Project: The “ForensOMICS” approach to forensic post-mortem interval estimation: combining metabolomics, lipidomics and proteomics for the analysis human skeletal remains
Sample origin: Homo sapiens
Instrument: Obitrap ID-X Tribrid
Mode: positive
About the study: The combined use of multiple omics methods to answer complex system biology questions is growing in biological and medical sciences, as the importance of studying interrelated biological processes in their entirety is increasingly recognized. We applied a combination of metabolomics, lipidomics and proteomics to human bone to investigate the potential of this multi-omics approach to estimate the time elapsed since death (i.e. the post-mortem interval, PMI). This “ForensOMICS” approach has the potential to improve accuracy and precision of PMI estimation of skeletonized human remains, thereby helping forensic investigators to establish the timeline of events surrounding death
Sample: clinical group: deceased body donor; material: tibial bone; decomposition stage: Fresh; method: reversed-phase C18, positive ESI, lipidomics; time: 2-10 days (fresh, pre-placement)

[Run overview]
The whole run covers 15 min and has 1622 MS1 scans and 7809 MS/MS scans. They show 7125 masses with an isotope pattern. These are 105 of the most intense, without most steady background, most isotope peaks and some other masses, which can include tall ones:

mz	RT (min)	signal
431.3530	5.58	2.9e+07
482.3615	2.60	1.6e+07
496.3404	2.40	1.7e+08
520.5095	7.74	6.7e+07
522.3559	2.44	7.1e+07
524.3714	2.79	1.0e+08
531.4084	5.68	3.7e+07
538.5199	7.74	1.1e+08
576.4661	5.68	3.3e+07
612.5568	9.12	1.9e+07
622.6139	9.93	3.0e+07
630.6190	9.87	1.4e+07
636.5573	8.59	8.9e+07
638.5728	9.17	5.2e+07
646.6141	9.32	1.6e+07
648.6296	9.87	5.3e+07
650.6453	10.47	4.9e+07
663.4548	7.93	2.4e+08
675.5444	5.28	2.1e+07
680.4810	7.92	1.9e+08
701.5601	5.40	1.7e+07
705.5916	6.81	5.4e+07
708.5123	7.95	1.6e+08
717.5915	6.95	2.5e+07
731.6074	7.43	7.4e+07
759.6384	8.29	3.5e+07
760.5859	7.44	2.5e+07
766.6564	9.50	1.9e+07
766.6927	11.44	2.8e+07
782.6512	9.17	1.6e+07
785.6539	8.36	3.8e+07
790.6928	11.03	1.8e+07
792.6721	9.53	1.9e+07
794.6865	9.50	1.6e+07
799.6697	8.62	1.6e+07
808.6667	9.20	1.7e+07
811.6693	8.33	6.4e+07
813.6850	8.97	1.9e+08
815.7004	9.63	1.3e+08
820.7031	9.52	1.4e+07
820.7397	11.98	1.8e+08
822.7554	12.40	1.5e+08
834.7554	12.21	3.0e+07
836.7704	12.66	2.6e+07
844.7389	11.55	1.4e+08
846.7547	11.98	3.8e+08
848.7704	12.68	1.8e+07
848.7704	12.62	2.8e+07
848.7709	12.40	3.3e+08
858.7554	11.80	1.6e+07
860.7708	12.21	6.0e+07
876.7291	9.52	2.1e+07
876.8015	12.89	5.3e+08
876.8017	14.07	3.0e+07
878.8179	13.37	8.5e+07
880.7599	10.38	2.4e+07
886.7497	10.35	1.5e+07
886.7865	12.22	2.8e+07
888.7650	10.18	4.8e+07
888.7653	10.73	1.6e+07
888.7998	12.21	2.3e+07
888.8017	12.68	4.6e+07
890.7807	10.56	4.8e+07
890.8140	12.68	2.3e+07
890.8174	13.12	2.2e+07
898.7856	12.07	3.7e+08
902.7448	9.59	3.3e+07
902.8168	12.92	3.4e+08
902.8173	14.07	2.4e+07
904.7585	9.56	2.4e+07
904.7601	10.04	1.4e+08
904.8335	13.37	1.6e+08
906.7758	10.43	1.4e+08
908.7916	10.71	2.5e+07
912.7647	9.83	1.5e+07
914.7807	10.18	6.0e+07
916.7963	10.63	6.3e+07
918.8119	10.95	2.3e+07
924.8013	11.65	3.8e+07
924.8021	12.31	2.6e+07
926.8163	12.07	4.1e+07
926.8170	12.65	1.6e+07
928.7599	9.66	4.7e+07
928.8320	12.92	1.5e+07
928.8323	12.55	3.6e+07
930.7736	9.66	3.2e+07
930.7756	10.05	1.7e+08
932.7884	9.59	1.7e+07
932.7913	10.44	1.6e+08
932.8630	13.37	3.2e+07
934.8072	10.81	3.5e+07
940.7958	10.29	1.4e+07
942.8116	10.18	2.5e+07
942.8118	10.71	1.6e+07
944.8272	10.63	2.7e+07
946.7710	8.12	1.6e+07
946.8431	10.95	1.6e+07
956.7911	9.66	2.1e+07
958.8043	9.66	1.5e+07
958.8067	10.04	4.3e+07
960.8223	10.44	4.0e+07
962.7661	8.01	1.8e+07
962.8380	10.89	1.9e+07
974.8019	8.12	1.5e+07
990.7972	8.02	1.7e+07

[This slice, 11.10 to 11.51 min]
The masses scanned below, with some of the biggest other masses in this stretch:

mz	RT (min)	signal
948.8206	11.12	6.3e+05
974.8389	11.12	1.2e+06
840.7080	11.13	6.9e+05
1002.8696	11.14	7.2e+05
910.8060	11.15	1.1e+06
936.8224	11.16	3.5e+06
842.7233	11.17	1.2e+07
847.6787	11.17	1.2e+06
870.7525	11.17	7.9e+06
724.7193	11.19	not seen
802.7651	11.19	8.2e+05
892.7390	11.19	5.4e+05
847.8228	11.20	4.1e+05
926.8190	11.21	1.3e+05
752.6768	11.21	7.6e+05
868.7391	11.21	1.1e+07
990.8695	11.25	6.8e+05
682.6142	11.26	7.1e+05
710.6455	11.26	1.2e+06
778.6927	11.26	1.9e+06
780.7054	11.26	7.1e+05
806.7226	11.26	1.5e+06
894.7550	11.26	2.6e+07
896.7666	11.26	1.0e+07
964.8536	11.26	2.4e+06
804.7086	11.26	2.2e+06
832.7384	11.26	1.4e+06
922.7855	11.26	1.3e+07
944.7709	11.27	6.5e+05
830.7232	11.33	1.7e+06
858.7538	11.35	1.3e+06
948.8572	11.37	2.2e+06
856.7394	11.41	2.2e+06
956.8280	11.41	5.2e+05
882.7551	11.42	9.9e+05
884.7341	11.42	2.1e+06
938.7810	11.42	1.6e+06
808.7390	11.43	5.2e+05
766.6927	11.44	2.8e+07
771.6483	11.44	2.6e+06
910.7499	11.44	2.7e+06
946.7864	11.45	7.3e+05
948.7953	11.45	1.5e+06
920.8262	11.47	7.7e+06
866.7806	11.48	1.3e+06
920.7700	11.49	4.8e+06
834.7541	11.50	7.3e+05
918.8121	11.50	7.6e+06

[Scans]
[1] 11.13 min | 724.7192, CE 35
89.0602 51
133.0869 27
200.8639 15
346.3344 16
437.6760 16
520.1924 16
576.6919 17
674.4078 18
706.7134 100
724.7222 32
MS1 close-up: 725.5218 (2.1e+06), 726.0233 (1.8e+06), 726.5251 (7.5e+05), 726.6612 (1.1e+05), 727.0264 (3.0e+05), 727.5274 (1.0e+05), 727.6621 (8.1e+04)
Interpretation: Best ion formula, uncertain: C46H94NO4+.

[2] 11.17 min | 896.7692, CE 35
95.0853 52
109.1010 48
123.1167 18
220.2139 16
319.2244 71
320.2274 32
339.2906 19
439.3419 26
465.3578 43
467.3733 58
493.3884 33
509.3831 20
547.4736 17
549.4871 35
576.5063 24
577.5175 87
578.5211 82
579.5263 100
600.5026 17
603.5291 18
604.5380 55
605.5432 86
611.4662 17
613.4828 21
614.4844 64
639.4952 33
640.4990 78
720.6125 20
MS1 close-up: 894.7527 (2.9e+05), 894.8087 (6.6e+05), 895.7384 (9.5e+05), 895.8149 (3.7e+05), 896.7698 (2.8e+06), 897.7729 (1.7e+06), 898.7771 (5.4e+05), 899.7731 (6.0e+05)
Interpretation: Best ion formula, uncertain: C57H102NO6+. A better scan would help confirm this.

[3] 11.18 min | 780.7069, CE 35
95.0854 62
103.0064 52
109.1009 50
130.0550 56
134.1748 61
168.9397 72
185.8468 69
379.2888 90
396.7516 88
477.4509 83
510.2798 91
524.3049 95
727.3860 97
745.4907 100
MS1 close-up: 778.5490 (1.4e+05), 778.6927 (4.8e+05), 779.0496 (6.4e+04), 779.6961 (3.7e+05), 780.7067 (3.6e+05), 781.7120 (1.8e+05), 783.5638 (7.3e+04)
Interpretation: Best ion formula, uncertain: C48H94NO6+. A better scan would help confirm this.

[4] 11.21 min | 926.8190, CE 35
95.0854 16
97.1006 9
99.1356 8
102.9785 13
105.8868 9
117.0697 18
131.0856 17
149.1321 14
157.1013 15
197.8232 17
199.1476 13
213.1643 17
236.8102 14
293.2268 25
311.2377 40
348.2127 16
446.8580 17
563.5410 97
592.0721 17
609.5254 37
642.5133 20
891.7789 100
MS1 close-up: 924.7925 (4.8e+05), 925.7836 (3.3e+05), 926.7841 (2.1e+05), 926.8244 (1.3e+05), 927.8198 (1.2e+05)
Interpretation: Best ion formula, uncertain: C59H108NO6+. The spectrum may be mixed.
Annotated peaks:
- 95.0854 = C7H11+
- 97.1006 = C7H13+
- 117.0697 = C9H9+
- 131.0856 = C10H11+
- 149.1321 = C11H17+
- 157.1013 = C12H13+
- 199.1476 = C15H19+
- 213.1643 = C16H21+
- 293.2268 = C22H29+
- 311.2377 = C22H31O+
- 563.5410 = C37H71O3+
- 609.5254 = C41H69O3+
- 891.7789 = C59H103O5+ (loss of H2O + NH3)

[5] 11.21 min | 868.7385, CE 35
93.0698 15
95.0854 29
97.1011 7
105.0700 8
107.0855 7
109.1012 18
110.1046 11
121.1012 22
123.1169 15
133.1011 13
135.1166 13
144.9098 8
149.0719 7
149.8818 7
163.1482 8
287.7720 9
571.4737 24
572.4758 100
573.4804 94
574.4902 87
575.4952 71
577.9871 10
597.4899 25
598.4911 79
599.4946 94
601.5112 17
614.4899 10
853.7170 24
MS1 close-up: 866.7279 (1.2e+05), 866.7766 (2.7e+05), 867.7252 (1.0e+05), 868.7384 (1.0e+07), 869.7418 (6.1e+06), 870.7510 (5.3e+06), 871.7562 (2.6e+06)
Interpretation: The ion is C55H98NO6+.

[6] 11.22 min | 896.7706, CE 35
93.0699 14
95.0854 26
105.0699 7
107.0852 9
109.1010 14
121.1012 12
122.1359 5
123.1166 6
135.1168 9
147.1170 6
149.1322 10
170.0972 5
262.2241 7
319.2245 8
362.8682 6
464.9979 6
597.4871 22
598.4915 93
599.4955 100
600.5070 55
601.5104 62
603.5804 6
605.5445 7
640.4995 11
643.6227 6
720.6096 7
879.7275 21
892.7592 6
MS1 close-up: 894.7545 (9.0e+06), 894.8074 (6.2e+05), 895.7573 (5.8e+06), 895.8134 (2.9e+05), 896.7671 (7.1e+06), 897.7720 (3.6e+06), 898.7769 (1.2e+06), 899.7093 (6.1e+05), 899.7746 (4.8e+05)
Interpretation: Best ion formula, uncertain: C57H102NO6+.

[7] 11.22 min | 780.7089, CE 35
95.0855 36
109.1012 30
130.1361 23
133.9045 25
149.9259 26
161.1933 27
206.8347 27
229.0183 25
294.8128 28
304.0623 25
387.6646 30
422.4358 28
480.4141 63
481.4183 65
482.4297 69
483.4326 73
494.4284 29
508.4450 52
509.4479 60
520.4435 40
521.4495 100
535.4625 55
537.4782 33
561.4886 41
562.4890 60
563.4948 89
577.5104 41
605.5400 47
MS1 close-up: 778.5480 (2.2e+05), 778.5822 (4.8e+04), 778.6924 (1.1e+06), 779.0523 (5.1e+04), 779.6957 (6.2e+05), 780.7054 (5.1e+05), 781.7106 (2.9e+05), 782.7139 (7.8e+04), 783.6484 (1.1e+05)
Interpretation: Best ion formula, uncertain: C48H94NO6+.

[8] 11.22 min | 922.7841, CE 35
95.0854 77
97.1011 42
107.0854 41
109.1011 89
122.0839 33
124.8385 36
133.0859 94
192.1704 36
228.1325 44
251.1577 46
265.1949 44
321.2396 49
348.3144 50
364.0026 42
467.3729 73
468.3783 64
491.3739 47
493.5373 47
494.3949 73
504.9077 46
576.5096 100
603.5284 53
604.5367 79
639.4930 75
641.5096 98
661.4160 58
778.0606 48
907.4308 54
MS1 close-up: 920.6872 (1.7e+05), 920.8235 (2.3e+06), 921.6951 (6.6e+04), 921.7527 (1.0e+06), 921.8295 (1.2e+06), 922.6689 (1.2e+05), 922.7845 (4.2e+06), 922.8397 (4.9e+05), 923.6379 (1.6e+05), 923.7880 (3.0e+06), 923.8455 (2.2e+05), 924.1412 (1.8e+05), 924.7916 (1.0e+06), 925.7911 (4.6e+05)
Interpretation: Best ion formula, uncertain: C59H104NO6+. A better scan would help confirm this.

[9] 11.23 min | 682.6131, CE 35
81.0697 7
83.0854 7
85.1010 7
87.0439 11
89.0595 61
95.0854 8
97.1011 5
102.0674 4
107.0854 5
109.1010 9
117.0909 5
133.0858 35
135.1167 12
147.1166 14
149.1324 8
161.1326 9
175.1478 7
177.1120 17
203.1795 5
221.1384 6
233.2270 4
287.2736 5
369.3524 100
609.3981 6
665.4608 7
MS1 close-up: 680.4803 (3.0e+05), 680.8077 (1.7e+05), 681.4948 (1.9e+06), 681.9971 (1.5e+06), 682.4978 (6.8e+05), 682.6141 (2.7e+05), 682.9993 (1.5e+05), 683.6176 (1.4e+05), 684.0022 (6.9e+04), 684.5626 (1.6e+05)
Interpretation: Probably CE 18:2;O, C45H76O3, as [M+NH4]+. The spectrum may be mixed.
Annotated peaks:
- 81.0697 = C6H9+
- 83.0854 = C6H11+
- 85.1010 = C6H13+
- 87.0439 = C4H7O2+
- 95.0854 = C7H11+
- 97.1011 = C7H13+
- 107.0854 = C8H11+
- 109.1010 = C8H13+
- 117.0909 = C6H13O2+
- 135.1167 = C10H15+
- 147.1166 = C11H15+
- 149.1324 = C11H17+
- 161.1326 = C12H17+
- 175.1478 = C13H19+
- 203.1795 = C15H23+
- 233.2270 = C17H29+
- 287.2736 = C21H35+
- 369.3524 = C27H45+

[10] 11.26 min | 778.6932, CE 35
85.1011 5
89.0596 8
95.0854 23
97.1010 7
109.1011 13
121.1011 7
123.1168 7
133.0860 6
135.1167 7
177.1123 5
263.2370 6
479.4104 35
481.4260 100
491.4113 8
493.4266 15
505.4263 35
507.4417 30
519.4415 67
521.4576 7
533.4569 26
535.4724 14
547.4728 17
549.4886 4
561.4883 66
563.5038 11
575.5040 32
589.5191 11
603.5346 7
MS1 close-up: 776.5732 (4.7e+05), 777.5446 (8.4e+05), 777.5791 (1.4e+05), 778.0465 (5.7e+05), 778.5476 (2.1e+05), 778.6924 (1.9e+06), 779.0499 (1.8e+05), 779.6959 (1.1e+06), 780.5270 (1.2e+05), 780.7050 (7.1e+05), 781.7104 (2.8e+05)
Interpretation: Level 3: TG 45:2 | C48H88O6 | [M+NH4]+. Sum composition; the individual chains are not resolved.
Annotated peaks:
- 85.1011 = C6H13+
- 95.0854 = C7H11+
- 97.1010 = C7H13+
- 109.1011 = C8H13+
- 121.1011 = C9H13+
- 123.1168 = C9H15+
- 135.1167 = C10H15+
- 263.2370 = C18H31O+
- 479.4104 = C30H55O4+
- 481.4260 = C30H57O4+
- 493.4266 = C31H57O4+
- 505.4263 = C32H57O4+
- 507.4417 = C32H59O4+
- 519.4415 = C33H59O4+
- 521.4576 = C33H61O4+
- 533.4569 = C34H61O4+
- 535.4724 = C34H63O4+
- 547.4728 = C35H63O4+
- 549.4886 = C35H65O4+
- 561.4883 = C36H65O4+
- 563.5038 = C36H67O4+
- 575.5040 = C37H67O4+
- 589.5191 = C38H69O4+
- 603.5346 = C39H71O4+

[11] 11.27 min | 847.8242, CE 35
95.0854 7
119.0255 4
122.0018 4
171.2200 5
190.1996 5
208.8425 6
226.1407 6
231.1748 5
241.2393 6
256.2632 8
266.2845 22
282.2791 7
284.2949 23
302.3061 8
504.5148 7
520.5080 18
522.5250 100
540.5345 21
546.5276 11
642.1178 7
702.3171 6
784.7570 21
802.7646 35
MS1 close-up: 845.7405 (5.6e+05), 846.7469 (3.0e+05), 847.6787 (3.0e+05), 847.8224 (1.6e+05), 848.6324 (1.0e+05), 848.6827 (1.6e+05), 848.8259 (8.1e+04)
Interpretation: Precursor loses C2H7N to 802.7646. Small ions: 95.0854 C7H11+. The spectrum may be mixed.

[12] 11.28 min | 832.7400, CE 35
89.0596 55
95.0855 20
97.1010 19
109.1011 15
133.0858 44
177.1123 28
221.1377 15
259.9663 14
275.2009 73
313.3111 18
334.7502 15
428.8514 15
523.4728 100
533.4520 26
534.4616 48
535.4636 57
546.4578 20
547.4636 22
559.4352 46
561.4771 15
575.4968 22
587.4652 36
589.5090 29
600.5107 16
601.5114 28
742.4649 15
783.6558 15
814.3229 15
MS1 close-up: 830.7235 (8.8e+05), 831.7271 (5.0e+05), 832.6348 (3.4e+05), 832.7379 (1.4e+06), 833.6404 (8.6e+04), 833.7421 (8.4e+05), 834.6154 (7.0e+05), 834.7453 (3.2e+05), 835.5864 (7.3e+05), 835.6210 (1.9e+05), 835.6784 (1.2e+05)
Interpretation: Best ion formula, uncertain: C52H98NO6+.

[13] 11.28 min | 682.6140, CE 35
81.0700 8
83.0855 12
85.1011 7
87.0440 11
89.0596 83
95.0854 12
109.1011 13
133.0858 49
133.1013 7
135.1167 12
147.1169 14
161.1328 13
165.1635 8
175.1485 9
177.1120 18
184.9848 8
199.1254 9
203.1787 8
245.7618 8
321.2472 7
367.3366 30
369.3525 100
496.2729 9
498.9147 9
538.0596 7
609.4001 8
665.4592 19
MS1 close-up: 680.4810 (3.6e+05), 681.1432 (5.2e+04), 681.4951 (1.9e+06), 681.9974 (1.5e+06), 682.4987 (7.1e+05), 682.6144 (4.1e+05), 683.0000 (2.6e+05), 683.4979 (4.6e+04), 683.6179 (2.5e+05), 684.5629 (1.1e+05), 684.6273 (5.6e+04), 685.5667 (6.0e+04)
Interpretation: Probably CE 18:2;O, C45H76O3, as [M+NH4]+. The spectrum may be mixed.
Annotated peaks:
- 81.0700 = C6H9+
- 83.0855 = C6H11+
- 85.1011 = C6H13+
- 87.0440 = C4H7O2+
- 95.0854 = C7H11+
- 109.1011 = C8H13+
- 133.1013 = C10H13+
- 135.1167 = C10H15+
- 147.1169 = C11H15+
- 161.1328 = C12H17+
- 165.1635 = C12H21+
- 175.1485 = C13H19+
- 203.1787 = C15H23+
- 367.3366 = C27H43+
- 369.3525 = C27H45+

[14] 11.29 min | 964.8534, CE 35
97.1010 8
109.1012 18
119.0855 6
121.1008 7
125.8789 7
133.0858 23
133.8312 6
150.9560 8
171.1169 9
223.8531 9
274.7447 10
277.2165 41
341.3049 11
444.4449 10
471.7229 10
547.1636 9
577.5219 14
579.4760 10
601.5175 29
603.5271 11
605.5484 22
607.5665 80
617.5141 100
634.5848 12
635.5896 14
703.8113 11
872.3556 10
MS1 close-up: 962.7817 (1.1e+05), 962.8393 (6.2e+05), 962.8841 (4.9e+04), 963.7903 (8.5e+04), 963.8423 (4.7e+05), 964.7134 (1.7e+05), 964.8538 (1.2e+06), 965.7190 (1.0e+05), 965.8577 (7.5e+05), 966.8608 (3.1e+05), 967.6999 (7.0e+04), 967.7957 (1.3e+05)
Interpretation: Small ions: 171.1169 C13H15+, 133.0858 C6H13O3+, 121.1008 C9H13+, 119.0855 C9H11+, 109.1012 C8H13+, 97.1010 C7H13+. Possible markers: 133.0858 (polyethylene glycol unit).

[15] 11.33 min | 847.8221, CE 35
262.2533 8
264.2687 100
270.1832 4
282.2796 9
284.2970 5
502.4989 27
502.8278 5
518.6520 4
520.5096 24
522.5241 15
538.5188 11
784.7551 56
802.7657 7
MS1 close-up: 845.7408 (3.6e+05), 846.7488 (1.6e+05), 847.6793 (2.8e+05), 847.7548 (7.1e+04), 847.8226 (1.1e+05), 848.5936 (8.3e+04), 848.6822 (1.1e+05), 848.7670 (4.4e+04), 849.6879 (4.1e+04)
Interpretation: Best ion formula, uncertain: C54H107N2O4+. The spectrum may be mixed.
Chance of each structure for C54H103NO4 [M+NH4]+:
- CCCCCCCCC=CCCCCCCCCCC(=O)OCC(NC(=O)CCCCCCCCCCCCCCC)C(O)C=CCCCCCCCCCCCCC (in silico) (0.18)
- not listed (0.82)
Annotated peaks:
- 262.2533 = C18H32N+
- 264.2687 = C18H34N+
- 282.2796 = C18H36NO+
- 502.4989 = C34H64NO+
- 520.5096 = C34H66NO2+
- 522.5241 = C34H68NO2+
- 538.5188 = C34H68NO3+
- 784.7551 = C52H98NO3+
- 802.7657 = C52H100NO4+ (loss of C2H7N)

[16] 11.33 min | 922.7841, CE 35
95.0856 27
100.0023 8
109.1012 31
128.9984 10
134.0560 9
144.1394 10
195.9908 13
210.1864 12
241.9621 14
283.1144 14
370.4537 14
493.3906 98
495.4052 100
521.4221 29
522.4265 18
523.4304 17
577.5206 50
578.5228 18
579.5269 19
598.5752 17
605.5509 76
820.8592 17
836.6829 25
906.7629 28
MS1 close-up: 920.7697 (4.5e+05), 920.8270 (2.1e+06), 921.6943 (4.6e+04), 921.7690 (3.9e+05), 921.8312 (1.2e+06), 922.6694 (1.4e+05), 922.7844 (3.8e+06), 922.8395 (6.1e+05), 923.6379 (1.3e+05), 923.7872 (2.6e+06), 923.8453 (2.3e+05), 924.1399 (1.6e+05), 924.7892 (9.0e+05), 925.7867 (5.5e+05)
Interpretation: Best ion formula, uncertain: C59H104NO6+. A better scan would help confirm this.
Annotated peaks:
- 95.0856 = C7H11+
- 109.1012 = C8H13+
- 493.3906 = C33H51NO2+•
- 495.4052 = C30H55O5+
- 521.4221 = C35H55NO2+•
- 522.4265 = C32H58O5+•
- 598.5752 = C37H76NO4+
- 605.5509 = C39H73O4+
- 906.7629 = C59H102O6+•

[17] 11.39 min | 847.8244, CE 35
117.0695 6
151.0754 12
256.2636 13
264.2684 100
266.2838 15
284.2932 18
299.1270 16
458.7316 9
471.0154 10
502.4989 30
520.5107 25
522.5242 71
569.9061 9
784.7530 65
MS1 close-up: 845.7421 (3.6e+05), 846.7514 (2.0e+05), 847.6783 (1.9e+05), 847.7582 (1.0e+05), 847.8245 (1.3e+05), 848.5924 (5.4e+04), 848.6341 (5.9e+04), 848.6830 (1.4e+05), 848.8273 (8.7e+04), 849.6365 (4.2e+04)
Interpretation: Best ion formula, uncertain: C54H107N2O4+. The spectrum may be mixed.
Chance of each structure for C54H103NO4 [M+NH4]+:
- CCCCCCCCC=CCCCCCCCCCC(=O)OCC(NC(=O)CCCCCCCCCCCCCCC)C(O)C=CCCCCCCCCCCCCC (in silico) (0.18)
- not listed (0.82)
Annotated peaks:
- 117.0695 = C9H9+
- 151.0754 = C9H11O2+
- 256.2636 = C16H34NO+
- 264.2684 = C18H34N+
- 266.2838 = C18H36N+
- 502.4989 = C34H64NO+
- 522.5242 = C34H68NO2+
- 784.7530 = C52H98NO3+

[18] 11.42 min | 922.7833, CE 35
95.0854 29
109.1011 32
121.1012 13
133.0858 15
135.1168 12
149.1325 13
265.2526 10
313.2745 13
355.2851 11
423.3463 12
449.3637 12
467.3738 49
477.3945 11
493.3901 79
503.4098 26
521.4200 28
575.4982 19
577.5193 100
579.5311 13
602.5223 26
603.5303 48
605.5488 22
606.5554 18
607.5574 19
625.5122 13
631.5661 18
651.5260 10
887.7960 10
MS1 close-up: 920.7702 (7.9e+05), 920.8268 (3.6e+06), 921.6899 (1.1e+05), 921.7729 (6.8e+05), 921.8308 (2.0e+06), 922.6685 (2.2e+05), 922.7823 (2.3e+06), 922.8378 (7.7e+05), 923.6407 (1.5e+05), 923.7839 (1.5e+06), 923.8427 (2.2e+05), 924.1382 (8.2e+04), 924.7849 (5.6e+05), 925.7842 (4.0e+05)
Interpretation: Likely formula C59H100O6 ([M+NH4]+, ion C59H104NO6+). A better scan would help confirm this.
Annotated peaks:
- 95.0854 = C7H11+
- 109.1011 = C8H13+
- 121.1012 = C9H13+
- 135.1168 = C10H15+
- 149.1325 = C11H17+
- 265.2526 = C18H33O+
- 313.2745 = C19H37O3+
- 355.2851 = C21H39O4+
- 423.3463 = C26H47O4+
- 449.3637 = C28H49O4+
- 467.3738 = C28H51O5+
- 477.3945 = C30H53O4+
- 493.3901 = C30H53O5+
- 503.4098 = C32H55O4+
- 521.4200 = C32H57O5+
- 577.5193 = C37H69O4+
- 605.5488 = C39H73O4+
- 631.5661 = C41H75O4+

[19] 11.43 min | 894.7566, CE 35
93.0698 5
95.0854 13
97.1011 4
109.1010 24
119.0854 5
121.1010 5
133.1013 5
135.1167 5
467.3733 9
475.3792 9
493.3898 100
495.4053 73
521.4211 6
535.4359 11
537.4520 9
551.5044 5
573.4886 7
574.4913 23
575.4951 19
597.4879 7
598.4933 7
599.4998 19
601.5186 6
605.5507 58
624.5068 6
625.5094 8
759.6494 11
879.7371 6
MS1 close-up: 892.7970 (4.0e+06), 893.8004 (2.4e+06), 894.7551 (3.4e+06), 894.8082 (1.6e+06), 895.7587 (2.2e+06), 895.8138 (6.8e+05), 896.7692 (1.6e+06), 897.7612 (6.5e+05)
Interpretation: Best ion formula, uncertain: C57H100NO6+.
Annotated peaks:
- 93.0698 = C7H9+
- 95.0854 = C7H11+
- 97.1011 = C7H13+
- 109.1010 = C8H13+
- 119.0854 = C9H11+
- 121.1010 = C9H13+
- 133.1013 = C10H13+
- 135.1167 = C10H15+
- 467.3733 = C28H51O5+
- 475.3792 = C30H51O4+
- 493.3898 = C30H53O5+
- 495.4053 = C30H55O5+
- 521.4211 = C32H57O5+
- 535.4359 = C33H59O5+
- 537.4520 = C33H61O5+
- 551.5044 = C35H67O4+
- 573.4886 = C37H65O4+
- 597.4879 = C39H65O4+
- 601.5186 = C39H69O4+
- 605.5507 = C39H73O4+
- 759.6494 = C48H87O6+

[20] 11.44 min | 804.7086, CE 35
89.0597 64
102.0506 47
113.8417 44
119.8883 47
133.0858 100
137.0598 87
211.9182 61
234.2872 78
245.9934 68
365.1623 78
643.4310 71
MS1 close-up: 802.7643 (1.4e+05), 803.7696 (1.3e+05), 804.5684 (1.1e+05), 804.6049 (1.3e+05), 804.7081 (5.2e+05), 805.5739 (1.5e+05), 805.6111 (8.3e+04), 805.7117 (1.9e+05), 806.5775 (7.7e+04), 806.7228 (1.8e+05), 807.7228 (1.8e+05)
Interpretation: Best ion formula, uncertain: C50H94NO6+.

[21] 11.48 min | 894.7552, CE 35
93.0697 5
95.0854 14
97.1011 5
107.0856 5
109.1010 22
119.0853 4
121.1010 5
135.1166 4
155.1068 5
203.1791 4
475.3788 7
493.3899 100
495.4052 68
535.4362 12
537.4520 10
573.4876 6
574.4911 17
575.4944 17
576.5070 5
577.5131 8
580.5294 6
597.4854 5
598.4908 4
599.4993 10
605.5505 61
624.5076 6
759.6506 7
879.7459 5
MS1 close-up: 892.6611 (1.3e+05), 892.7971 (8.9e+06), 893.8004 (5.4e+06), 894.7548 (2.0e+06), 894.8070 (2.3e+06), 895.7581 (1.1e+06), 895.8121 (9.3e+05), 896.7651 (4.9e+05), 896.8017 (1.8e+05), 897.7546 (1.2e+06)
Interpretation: Best ion formula, uncertain: C57H100NO6+. The spectrum may be mixed.
Annotated peaks:
- 93.0697 = C7H9+
- 95.0854 = C7H11+
- 97.1011 = C7H13+
- 107.0856 = C8H11+
- 109.1010 = C8H13+
- 119.0853 = C9H11+
- 121.1010 = C9H13+
- 135.1166 = C10H15+
- 155.1068 = C9H15O2+
- 203.1791 = C15H23+
- 475.3788 = C30H51O4+
- 493.3899 = C30H53O5+
- 495.4052 = C30H55O5+
- 535.4362 = C33H59O5+
- 537.4520 = C33H61O5+
- 573.4876 = C37H65O4+
- 580.5294 = C36H70NO4+
- 597.4854 = C39H65O4+
- 605.5505 = C39H73O4+
- 759.6506 = C48H87O6+

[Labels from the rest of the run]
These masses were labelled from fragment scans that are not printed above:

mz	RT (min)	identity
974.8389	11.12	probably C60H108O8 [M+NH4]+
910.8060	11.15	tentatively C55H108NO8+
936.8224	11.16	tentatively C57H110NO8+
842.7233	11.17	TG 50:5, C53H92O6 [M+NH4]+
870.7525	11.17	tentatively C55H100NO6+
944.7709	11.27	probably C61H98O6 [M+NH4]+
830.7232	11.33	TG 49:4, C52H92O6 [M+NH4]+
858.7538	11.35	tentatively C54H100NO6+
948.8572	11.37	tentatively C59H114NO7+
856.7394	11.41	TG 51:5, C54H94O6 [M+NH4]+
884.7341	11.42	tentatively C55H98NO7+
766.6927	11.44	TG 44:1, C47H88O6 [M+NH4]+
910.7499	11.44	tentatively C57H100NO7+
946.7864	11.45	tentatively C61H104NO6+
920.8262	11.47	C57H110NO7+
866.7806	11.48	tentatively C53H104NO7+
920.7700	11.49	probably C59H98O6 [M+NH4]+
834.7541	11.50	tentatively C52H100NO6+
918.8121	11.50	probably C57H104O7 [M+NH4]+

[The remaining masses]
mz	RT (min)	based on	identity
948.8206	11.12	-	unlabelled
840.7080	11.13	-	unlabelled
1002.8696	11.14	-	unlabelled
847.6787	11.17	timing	probably [M+Na]+ of the molecule that gives 842.7233 (TG 50:5)
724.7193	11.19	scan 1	tentatively C46H94NO4+ (not in the survey scan, so doubtful)
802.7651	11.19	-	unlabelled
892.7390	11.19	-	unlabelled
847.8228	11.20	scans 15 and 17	tentatively C54H107N2O4+ (the spectrum may be mixed)
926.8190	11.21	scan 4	tentatively C59H108NO6+ (the spectrum may be mixed)
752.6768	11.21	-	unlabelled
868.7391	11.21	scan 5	probably C55H98NO6+
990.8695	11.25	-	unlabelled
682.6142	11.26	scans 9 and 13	likely CE 18:2;O, C45H76O3 [M+NH4]+ (the spectrum may be mixed)
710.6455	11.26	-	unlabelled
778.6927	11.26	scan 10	TG 45:2, C48H88O6 [M+NH4]+
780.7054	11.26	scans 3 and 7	tentatively C48H94NO6+
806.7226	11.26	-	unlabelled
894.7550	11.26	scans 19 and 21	tentatively C57H100NO6+
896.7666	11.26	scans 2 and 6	tentatively C57H102NO6+
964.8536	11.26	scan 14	unlabelled
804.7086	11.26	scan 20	tentatively C50H94NO6+
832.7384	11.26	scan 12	tentatively C52H98NO6+
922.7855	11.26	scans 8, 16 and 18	probably C59H100O6 [M+NH4]+
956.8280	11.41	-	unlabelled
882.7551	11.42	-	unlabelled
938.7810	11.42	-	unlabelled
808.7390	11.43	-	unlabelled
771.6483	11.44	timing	probably [M+Na]+ of the molecule that gives 766.6927 (TG 44:1)
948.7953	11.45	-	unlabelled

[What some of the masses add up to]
- At 11.17 min, 2 masses probably come from one molecule, TG 50:5 (C53H92O6): 842.7233 [M+NH4]+ and 847.6787 [M+Na]+.
- At 11.44 min, 2 masses probably come from one molecule, TG 44:1 (C47H88O6): 766.6927 [M+NH4]+ and 771.6483 [M+Na]+.